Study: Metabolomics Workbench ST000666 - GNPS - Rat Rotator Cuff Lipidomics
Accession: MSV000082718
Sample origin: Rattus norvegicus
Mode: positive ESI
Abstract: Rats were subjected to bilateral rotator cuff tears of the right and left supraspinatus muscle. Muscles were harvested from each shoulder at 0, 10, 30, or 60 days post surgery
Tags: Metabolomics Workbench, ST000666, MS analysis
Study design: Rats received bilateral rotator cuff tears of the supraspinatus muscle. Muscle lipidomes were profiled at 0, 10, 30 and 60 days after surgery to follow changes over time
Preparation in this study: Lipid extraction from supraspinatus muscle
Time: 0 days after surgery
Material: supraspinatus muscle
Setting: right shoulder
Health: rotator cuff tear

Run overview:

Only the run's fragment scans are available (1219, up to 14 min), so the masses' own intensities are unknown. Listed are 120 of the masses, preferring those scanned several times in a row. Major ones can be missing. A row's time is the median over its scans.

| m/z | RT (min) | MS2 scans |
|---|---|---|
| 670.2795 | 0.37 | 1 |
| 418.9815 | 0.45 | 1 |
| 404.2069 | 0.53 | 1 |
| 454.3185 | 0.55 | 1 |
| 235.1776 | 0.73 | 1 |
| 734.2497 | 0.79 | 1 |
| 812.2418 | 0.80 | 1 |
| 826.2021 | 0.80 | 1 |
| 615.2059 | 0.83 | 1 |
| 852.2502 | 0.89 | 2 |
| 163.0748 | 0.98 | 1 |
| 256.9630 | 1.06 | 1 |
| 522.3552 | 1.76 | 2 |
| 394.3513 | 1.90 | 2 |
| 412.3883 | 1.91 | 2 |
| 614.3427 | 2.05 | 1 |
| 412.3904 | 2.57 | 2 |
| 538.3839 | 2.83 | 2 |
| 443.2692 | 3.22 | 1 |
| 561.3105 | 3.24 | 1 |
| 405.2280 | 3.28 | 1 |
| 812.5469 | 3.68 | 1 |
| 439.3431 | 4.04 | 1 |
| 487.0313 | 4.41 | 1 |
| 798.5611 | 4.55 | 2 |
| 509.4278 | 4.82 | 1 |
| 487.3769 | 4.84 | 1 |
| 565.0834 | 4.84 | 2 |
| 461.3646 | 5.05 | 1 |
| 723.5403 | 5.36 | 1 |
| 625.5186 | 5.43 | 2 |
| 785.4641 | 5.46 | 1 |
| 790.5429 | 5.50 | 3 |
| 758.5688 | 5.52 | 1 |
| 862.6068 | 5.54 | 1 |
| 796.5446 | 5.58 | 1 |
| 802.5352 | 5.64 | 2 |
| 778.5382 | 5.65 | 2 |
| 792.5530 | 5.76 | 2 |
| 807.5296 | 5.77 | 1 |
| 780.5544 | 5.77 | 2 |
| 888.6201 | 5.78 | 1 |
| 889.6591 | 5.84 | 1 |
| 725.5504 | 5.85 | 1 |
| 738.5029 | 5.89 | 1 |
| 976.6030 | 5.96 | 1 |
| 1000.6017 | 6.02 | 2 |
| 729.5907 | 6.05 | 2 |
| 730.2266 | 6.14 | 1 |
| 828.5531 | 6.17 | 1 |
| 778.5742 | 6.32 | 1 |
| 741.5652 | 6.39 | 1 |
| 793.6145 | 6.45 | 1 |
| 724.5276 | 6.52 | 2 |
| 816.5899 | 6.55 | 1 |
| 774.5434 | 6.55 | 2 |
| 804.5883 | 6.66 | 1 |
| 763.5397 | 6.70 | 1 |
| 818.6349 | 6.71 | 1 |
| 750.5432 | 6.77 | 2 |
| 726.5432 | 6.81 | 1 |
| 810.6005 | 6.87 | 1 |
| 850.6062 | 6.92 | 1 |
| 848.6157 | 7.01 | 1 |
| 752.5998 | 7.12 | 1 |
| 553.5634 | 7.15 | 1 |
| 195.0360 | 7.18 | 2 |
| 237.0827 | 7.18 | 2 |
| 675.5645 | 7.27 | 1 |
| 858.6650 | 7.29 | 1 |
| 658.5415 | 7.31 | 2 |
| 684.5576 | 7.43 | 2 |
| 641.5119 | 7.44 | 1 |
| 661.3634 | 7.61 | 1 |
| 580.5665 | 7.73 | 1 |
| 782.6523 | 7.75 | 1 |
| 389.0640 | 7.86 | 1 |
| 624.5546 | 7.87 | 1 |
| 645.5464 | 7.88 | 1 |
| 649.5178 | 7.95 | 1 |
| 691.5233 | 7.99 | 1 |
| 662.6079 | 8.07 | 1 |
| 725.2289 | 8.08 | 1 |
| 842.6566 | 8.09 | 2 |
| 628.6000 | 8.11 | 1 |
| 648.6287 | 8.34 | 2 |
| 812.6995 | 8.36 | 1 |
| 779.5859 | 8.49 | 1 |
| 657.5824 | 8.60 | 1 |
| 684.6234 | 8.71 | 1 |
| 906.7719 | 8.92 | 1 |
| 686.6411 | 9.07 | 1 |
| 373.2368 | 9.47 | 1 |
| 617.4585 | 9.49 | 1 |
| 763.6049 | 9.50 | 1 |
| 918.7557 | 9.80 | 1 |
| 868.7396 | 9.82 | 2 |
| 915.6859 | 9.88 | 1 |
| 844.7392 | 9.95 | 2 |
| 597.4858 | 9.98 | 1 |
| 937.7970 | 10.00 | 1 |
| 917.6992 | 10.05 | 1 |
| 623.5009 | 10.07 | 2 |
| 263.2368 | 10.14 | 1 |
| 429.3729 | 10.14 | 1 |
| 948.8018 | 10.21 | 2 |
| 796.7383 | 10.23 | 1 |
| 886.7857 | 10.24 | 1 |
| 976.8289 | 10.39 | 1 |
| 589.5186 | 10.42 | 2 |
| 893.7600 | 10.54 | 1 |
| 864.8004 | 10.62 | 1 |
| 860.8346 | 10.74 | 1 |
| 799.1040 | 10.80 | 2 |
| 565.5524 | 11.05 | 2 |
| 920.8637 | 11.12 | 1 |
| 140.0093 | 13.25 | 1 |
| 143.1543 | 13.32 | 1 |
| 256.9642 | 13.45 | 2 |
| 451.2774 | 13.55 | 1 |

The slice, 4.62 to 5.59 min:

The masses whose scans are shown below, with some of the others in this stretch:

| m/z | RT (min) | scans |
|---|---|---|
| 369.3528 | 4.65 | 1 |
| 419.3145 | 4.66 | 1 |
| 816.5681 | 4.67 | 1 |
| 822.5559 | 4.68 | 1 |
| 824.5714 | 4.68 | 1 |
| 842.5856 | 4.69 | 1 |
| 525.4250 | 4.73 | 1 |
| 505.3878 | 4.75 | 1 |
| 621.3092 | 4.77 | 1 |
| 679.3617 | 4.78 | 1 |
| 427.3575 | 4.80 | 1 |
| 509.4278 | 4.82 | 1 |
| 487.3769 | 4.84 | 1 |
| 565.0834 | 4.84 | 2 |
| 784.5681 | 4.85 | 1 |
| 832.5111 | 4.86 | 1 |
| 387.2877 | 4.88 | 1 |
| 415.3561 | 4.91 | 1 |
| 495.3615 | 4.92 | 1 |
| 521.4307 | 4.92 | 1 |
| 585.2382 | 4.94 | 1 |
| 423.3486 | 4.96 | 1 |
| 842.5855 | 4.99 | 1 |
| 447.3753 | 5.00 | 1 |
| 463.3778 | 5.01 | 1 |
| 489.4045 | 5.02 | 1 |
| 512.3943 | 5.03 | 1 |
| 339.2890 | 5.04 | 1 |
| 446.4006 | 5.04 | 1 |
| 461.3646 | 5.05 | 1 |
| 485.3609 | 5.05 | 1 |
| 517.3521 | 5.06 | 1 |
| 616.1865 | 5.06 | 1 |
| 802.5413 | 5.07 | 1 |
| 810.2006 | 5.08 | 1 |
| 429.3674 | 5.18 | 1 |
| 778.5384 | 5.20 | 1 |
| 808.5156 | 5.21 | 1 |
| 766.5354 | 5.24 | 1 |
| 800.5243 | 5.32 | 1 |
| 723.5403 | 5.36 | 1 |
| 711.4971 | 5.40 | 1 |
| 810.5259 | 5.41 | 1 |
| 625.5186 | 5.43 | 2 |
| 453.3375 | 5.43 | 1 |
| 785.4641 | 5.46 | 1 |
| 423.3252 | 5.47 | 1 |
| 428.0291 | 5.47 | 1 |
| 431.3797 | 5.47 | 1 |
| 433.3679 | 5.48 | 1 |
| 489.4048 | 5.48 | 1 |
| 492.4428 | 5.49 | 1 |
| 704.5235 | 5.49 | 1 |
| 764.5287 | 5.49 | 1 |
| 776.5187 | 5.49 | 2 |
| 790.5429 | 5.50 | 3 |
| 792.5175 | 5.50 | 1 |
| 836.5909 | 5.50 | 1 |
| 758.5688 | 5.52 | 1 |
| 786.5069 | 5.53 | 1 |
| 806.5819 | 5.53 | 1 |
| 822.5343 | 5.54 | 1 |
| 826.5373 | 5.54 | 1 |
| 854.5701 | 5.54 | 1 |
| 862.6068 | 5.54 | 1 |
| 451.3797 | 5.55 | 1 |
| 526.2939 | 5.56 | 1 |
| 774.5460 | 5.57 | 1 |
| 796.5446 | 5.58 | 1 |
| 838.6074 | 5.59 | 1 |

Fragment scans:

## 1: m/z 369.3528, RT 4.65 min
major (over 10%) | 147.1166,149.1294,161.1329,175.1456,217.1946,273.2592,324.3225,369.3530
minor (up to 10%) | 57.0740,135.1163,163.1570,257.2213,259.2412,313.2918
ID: Ion formula C27H45+; adduct and structure open.

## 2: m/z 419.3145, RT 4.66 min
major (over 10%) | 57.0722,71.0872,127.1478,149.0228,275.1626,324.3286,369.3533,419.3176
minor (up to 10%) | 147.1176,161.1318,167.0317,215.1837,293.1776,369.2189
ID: Ion formula C26H43O4+; adduct and structure open.

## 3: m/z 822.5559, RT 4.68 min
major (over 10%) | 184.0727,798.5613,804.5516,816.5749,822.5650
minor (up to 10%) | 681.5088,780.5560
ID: Best ion formula, uncertain: C44H80NNaO9P+. The selected precursor is its M+2 isotope peak.

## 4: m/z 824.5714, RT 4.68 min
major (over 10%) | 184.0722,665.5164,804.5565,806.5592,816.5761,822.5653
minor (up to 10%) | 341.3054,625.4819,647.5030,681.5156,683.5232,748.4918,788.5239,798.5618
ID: Tentatively the lipid PC 38:6;O (C46H80NO9P, [M+H]+). The selected precursor is its M+2 isotope peak. Estimated probability 0.58.

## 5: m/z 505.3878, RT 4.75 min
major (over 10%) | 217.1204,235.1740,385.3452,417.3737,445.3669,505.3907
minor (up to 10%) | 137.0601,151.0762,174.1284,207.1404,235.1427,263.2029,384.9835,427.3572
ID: Likely formula C31H52O5 ([M+H]+, ion C31H53O5+). Estimated probability 0.71.
Peak assignments:
m/z 137.0601 C8H9O2+
m/z 151.0762 C9H11O2+
m/z 385.3452 C27H45O+ (C4H8O4 lost)
m/z 417.3737 C28H49O2+ (C3H4O3 lost)
m/z 427.3572 C29H47O2+ (C2H6O3 lost)
m/z 445.3669 C29H49O3+ (C2H4O2 lost)
m/z 505.3907 C31H53O5+ (precursor)
Possible structures for C31H52O5 [M+H]+ (probability):
3-(Acetyloxy)-5-hydroxycholestan-6-yl acetate #, CC(=O)OC1CCC2(C)C3CCC4(C)C(C(C)CCCC(C)C)CCC4C3CC(OC(C)=O)C2(O)C1 (40%)
CC(=O)OC1CCC2(C)C3CCC4(C)C(C(C)CCCC(C)C)CCC4C3CCC2(OC(C)=O)C1O (5%)
other (55%)

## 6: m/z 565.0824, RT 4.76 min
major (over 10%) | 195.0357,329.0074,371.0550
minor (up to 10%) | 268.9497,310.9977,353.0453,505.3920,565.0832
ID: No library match. Formula candidates: C16H27N2O16P2+ 0.08.

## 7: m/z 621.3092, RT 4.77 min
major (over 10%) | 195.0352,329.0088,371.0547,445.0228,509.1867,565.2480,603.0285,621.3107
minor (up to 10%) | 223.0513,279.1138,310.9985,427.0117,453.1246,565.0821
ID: Best ion formula, uncertain: C33H51O7P2+. This scan alone may not settle the call.

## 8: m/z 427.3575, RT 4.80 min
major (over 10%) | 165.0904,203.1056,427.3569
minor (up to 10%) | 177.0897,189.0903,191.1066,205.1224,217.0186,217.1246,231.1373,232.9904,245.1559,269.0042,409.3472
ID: Ion formula C29H47O2+; adduct and structure open. Estimated probability 0.93. Likely class: Prenol lipids.
Peak assignments:
m/z 165.0904 C10H13O2+
m/z 189.0903 C12H13O2+
m/z 191.1066 C12H15O2+
m/z 205.1224 C13H17O2+
m/z 231.1373 C15H19O2+ (C14H28 lost)
m/z 409.3472 C29H45O+ (H2O lost)
m/z 427.3569 C29H47O2+ (precursor)
Possible structures for C29H46O2 [M+H]+ (probability):
CC(C)=CCCC(C)=CCCC(C)CCCC1(C)CCc2c(C)c(O)c(C)c(C)c2O1 (22%)
C=CC(C(C)CCC=C(C)CCCC(C)C)C1(C)CCc2c(C)c(O)c(C)c(C)c2O1 (7%)
CC(C)=CCCC(C)CCCC(C)=CCCC1(C)CCc2c(C)c(O)c(C)c(C)c2O1 (in silico) (3%)
other (68%)

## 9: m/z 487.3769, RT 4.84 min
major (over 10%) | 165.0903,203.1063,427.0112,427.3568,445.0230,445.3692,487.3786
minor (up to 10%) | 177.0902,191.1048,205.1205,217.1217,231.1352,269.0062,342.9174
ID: Best ion formula, uncertain: C31H51O4+. Estimated probability 0.88. Likely class: Prenol lipids.
Peak assignments:
m/z 165.0903 C10H13O2+
m/z 177.0902 C11H13O2+
m/z 203.1063 C13H15O2+
m/z 217.1217 C14H17O2+
m/z 427.3568 C29H47O2+ (C2H4O2 lost)
m/z 445.3692 C29H49O3+ (C2H2O lost)
m/z 487.3786 C31H51O4+ (precursor)

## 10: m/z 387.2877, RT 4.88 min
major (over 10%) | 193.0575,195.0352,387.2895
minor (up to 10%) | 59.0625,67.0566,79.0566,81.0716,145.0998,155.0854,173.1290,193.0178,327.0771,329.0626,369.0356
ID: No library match. No formula scored well. By mass alone: 155.0854 C12H11+.

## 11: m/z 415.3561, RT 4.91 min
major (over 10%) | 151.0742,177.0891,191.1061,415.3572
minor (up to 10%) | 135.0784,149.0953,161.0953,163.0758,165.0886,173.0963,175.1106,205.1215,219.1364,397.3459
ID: Best ion formula, uncertain: C28H47O2+. This scan alone may not settle the call.

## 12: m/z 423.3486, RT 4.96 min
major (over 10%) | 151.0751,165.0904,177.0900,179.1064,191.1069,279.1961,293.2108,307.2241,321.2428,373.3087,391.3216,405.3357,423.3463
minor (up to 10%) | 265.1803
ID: Best ion formula, uncertain: C26H47O4+. Estimated probability 0.69.
Peak assignments:
m/z 151.0751 C9H11O2+
m/z 165.0904 C10H13O2+
m/z 179.1064 C11H15O2+
m/z 191.1069 C12H15O2+
m/z 265.1803 C16H25O3+ (C10H22O lost)
m/z 279.1961 C17H27O3+ (C9H20O lost)
m/z 293.2108 C18H29O3+ (C8H18O lost)
m/z 321.2428 C20H33O3+ (C6H14O lost)
m/z 373.3087 C25H41O2+
m/z 391.3216 C25H43O3+ (CH4O lost)
m/z 405.3357 C26H45O3+ (H2O lost)
m/z 423.3463 C26H47O4+ (precursor)

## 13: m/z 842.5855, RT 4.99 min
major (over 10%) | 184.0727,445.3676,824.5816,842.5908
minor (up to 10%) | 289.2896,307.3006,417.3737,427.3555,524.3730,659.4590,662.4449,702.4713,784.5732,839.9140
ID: Best ion formula, uncertain: C46H85NO10P+. Estimated probability 0.55.
Peak assignments:
m/z 184.0727 C5H15NO4P+
m/z 307.3006 C21H39O+
m/z 417.3737 C28H49O2+
m/z 427.3555 C29H47O2+
m/z 445.3676 C29H49O3+
m/z 524.3730 C26H55NO7P+
m/z 702.4713 C37H69NO9P+ (C9H16O lost)
m/z 824.5816 C46H83NO9P+ (H2O lost)
m/z 842.5908 C46H85NO10P+ (precursor)

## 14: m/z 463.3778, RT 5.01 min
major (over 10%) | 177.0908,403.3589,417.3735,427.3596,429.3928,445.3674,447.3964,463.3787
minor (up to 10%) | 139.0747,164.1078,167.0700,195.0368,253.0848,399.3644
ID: Best ion formula, uncertain: C29H51O4+.

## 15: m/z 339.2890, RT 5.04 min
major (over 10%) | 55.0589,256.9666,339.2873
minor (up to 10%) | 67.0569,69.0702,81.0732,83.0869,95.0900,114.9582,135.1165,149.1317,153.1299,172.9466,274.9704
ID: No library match. No formula scored well. By mass alone: 135.1165 C10H15+, 69.0702 C5H9+.

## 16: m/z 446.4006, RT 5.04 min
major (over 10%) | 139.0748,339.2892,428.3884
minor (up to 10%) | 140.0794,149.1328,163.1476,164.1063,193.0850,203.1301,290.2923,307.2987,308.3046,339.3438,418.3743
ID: Best ion formula, uncertain: C29H52NO2+. This scan alone may not settle the call. Estimated probability 0.68.
Peak assignments:
m/z 139.0748 C8H11O2+
m/z 164.1063 C10H14NO+
m/z 307.2987 C21H39O+ (C8H13NO lost)
m/z 428.3884 C29H50NO+ (H2O lost)

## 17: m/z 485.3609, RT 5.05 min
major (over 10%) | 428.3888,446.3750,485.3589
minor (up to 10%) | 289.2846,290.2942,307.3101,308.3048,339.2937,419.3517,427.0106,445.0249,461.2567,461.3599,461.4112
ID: Best ion formula, uncertain: C29H50NaO4+. This ion alone may not settle the call.

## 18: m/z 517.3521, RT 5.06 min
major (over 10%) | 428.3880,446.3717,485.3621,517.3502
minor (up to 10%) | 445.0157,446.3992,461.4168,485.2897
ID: Best ion formula, uncertain: C29H50NaO6+. This ion alone may not settle the call.

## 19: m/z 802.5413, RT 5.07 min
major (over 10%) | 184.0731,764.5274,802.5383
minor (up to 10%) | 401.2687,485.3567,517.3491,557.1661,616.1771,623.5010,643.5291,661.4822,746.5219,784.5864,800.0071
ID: [M+H]+ of PC 38:8, C46H76NO8P (rule-based lipid annotation).
Peak assignments:
m/z 184.0731 C5H15NO4P+
m/z 401.2687 C25H37O4+
m/z 802.5383 C46H77NO8P+ (precursor)

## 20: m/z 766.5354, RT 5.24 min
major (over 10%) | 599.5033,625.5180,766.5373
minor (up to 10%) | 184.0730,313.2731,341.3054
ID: Best ion formula, uncertain: C43H77NO8P+. Estimated probability 0.61.
Peak assignments:
m/z 184.0730 C5H15NO4P+
m/z 313.2731 C19H37O3+
m/z 341.3054 C21H41O3+
m/z 599.5033 C39H67O4+ (C4H10NO4P lost)
m/z 766.5373 C43H77NO8P+ (precursor)

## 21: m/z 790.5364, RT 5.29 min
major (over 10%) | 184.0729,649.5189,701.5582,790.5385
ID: Best ion formula, uncertain: C45H77NO8P+.

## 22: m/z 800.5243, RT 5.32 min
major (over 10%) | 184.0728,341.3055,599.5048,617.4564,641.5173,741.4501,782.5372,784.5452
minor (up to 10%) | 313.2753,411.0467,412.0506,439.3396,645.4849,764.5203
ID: Best ion formula, uncertain: C46H75NO8P+. Estimated probability 0.73.
Peak assignments:
m/z 184.0728 C5H15NO4P+
m/z 313.2753 C19H37O3+
m/z 341.3055 C21H41O3+
m/z 439.3396 C26H47O5+
m/z 599.5048 C39H67O4+
m/z 741.4501 C43H66O8P+ (C3H9N lost)

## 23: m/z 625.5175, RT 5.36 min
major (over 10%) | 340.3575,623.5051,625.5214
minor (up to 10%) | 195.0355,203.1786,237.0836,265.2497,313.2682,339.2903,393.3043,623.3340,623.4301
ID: Best ion formula, uncertain: C41H69O4+. This scan alone may not settle the call.

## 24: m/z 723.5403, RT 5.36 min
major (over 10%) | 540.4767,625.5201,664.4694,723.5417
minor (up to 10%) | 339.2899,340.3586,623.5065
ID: Likely formula C39H77N2O6P ([M+Na]+, ion C39H77N2NaO6P+). Estimated probability 0.96. Likely class: Sphingolipids.
Peak assignments:
m/z 340.3586 C22H46NO+
m/z 664.4694 C36H68NNaO6P+ (C3H9N lost)
m/z 723.5417 C39H77N2NaO6P+ (precursor)

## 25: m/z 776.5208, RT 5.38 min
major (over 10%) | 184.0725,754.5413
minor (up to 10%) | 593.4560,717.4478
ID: Best ion formula, uncertain: C42H76NNaO8P+. This scan alone may not settle the call.

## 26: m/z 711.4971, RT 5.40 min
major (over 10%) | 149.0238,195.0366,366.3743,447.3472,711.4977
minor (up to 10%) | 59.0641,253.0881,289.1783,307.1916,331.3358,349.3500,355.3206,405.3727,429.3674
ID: Best ion formula, uncertain: C40H72O8P+. This ion alone may not settle the call. Estimated probability 0.73.
Peak assignments:
m/z 149.0238 C8H5O3+
m/z 289.1783 C18H25O3+
m/z 307.1916 C18H27O4+
m/z 331.3358 C24H43+
m/z 355.3206 C22H43O3+
m/z 405.3727 C27H49O2+
m/z 447.3472 C28H47O4+
m/z 711.4977 C40H72O8P+ (precursor)

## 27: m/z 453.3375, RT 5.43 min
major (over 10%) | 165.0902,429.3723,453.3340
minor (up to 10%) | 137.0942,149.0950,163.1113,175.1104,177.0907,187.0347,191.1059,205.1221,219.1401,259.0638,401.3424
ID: Best ion formula, uncertain: C28H46NaO3+. Much of the strong signal is not assigned to this ion.

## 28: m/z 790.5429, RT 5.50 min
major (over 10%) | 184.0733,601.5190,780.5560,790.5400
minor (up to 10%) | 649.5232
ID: Best ion formula, uncertain: C45H77NO8P+. This scan alone may not settle the call. Much of the strong signal is not assigned to this ion.

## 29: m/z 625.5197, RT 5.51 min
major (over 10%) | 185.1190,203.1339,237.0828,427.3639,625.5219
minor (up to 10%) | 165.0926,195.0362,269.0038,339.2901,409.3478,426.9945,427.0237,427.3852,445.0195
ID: Best ion formula, uncertain: C41H69O4+. This scan alone may not settle the call.

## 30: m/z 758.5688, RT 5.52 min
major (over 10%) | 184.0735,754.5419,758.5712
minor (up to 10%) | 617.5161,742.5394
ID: Best ion formula, uncertain: C42H81NO8P+. Much of the strong signal is not assigned to this ion.

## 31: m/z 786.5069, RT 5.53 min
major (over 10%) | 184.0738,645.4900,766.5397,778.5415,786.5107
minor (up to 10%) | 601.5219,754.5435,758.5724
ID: Best ion formula, uncertain: C45H73NO8P+. This scan alone may not settle the call.

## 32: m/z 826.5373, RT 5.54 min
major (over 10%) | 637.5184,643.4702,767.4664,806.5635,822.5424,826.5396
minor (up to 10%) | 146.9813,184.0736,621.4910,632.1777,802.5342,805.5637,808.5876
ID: Ion formula C46H78NNaO8P+; adduct and structure open.

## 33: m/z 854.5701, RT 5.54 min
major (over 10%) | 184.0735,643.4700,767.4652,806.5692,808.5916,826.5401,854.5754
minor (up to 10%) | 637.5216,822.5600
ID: Likely formula C50H82NO9P ([M+H-H2O]+, ion C50H81NO8P+). Estimated probability 0.73.
Peak assignments:
m/z 184.0735 C5H15NO4P+
m/z 767.4652 C45H68O8P+ (C5H13N lost)
m/z 826.5401 C48H77NO8P+ (C2H4 lost)
m/z 854.5754 C50H81NO8P+ (precursor)

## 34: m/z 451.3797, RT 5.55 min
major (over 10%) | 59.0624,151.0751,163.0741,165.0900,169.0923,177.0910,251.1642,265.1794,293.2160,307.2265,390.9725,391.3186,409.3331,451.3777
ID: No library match. No formula scored well. Mass differences fit C3H6 to 409.3331.

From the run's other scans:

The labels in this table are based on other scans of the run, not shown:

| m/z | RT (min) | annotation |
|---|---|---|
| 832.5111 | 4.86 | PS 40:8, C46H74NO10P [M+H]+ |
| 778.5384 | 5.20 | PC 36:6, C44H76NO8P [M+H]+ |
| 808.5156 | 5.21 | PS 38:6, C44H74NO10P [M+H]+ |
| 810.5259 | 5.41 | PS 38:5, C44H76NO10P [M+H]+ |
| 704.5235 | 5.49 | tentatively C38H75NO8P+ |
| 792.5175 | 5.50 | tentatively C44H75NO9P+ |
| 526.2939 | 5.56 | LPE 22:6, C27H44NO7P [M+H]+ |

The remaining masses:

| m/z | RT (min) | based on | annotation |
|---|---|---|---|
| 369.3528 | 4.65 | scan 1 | probably C27H45+ |
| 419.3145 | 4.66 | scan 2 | probably C26H43O4+ |
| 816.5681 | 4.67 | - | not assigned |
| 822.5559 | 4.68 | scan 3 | perhaps an isotope peak of C44H80NNaO9P+ |
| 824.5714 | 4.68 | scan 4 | perhaps an isotope peak of C46H81NO9P+ |
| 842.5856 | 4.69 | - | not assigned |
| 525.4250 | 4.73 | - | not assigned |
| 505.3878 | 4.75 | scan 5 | probably C31H52O5 [M+H]+ |
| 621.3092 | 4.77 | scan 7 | tentatively C33H51O7P2+ |
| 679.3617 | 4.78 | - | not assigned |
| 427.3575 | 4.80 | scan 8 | C29H47O2+ |
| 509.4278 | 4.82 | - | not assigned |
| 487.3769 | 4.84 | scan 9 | tentatively C31H51O4+ |
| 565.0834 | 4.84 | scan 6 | not assigned |
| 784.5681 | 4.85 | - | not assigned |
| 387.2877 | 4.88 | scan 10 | not assigned |
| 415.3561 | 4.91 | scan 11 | tentatively C28H47O2+ |
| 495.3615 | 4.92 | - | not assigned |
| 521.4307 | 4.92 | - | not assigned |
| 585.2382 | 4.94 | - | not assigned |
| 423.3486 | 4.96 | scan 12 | tentatively C26H47O4+ |
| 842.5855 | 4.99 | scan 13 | tentatively C46H85NO10P+ |
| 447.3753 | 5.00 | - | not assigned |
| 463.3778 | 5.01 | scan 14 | tentatively C29H51O4+ |
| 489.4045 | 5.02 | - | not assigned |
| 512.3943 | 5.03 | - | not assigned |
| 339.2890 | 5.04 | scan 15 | not assigned |
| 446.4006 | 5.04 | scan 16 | tentatively C29H52NO2+ |
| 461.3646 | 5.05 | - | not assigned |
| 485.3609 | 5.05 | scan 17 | tentatively C29H50NaO4+ |
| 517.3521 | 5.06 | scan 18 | tentatively C29H50NaO6+ |
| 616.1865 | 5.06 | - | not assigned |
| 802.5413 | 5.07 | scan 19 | PC 38:8, C46H76NO8P [M+H]+ |
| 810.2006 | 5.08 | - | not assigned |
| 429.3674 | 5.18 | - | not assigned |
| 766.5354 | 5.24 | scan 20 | tentatively C43H77NO8P+ |
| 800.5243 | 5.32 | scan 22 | tentatively C46H75NO8P+ |
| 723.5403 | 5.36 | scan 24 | probably C39H77N2O6P [M+Na]+ |
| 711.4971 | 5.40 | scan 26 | tentatively C40H72O8P+ |
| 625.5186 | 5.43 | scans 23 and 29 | tentatively C41H69O4+ |
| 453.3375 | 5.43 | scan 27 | tentatively C28H46NaO3+ (the spectrum may be mixed) |
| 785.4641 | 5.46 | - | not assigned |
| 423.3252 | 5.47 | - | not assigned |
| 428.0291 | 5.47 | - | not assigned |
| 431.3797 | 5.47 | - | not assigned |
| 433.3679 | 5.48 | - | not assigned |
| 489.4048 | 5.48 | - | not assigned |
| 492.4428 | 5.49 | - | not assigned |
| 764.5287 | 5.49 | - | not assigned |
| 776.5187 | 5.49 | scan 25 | tentatively C42H76NNaO8P+ |
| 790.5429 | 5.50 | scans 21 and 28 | tentatively C45H77NO8P+ |
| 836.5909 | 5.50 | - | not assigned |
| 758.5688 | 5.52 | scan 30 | tentatively C42H81NO8P+ (the spectrum may be mixed) |
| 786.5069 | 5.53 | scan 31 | tentatively C45H73NO8P+ |
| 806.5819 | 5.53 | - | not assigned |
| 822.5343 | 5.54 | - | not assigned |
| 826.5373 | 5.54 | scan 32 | probably C46H78NNaO8P+ |
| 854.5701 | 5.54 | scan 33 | probably C50H82NO9P [M+H-H2O]+ |
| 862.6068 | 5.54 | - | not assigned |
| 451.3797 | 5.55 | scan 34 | not assigned |
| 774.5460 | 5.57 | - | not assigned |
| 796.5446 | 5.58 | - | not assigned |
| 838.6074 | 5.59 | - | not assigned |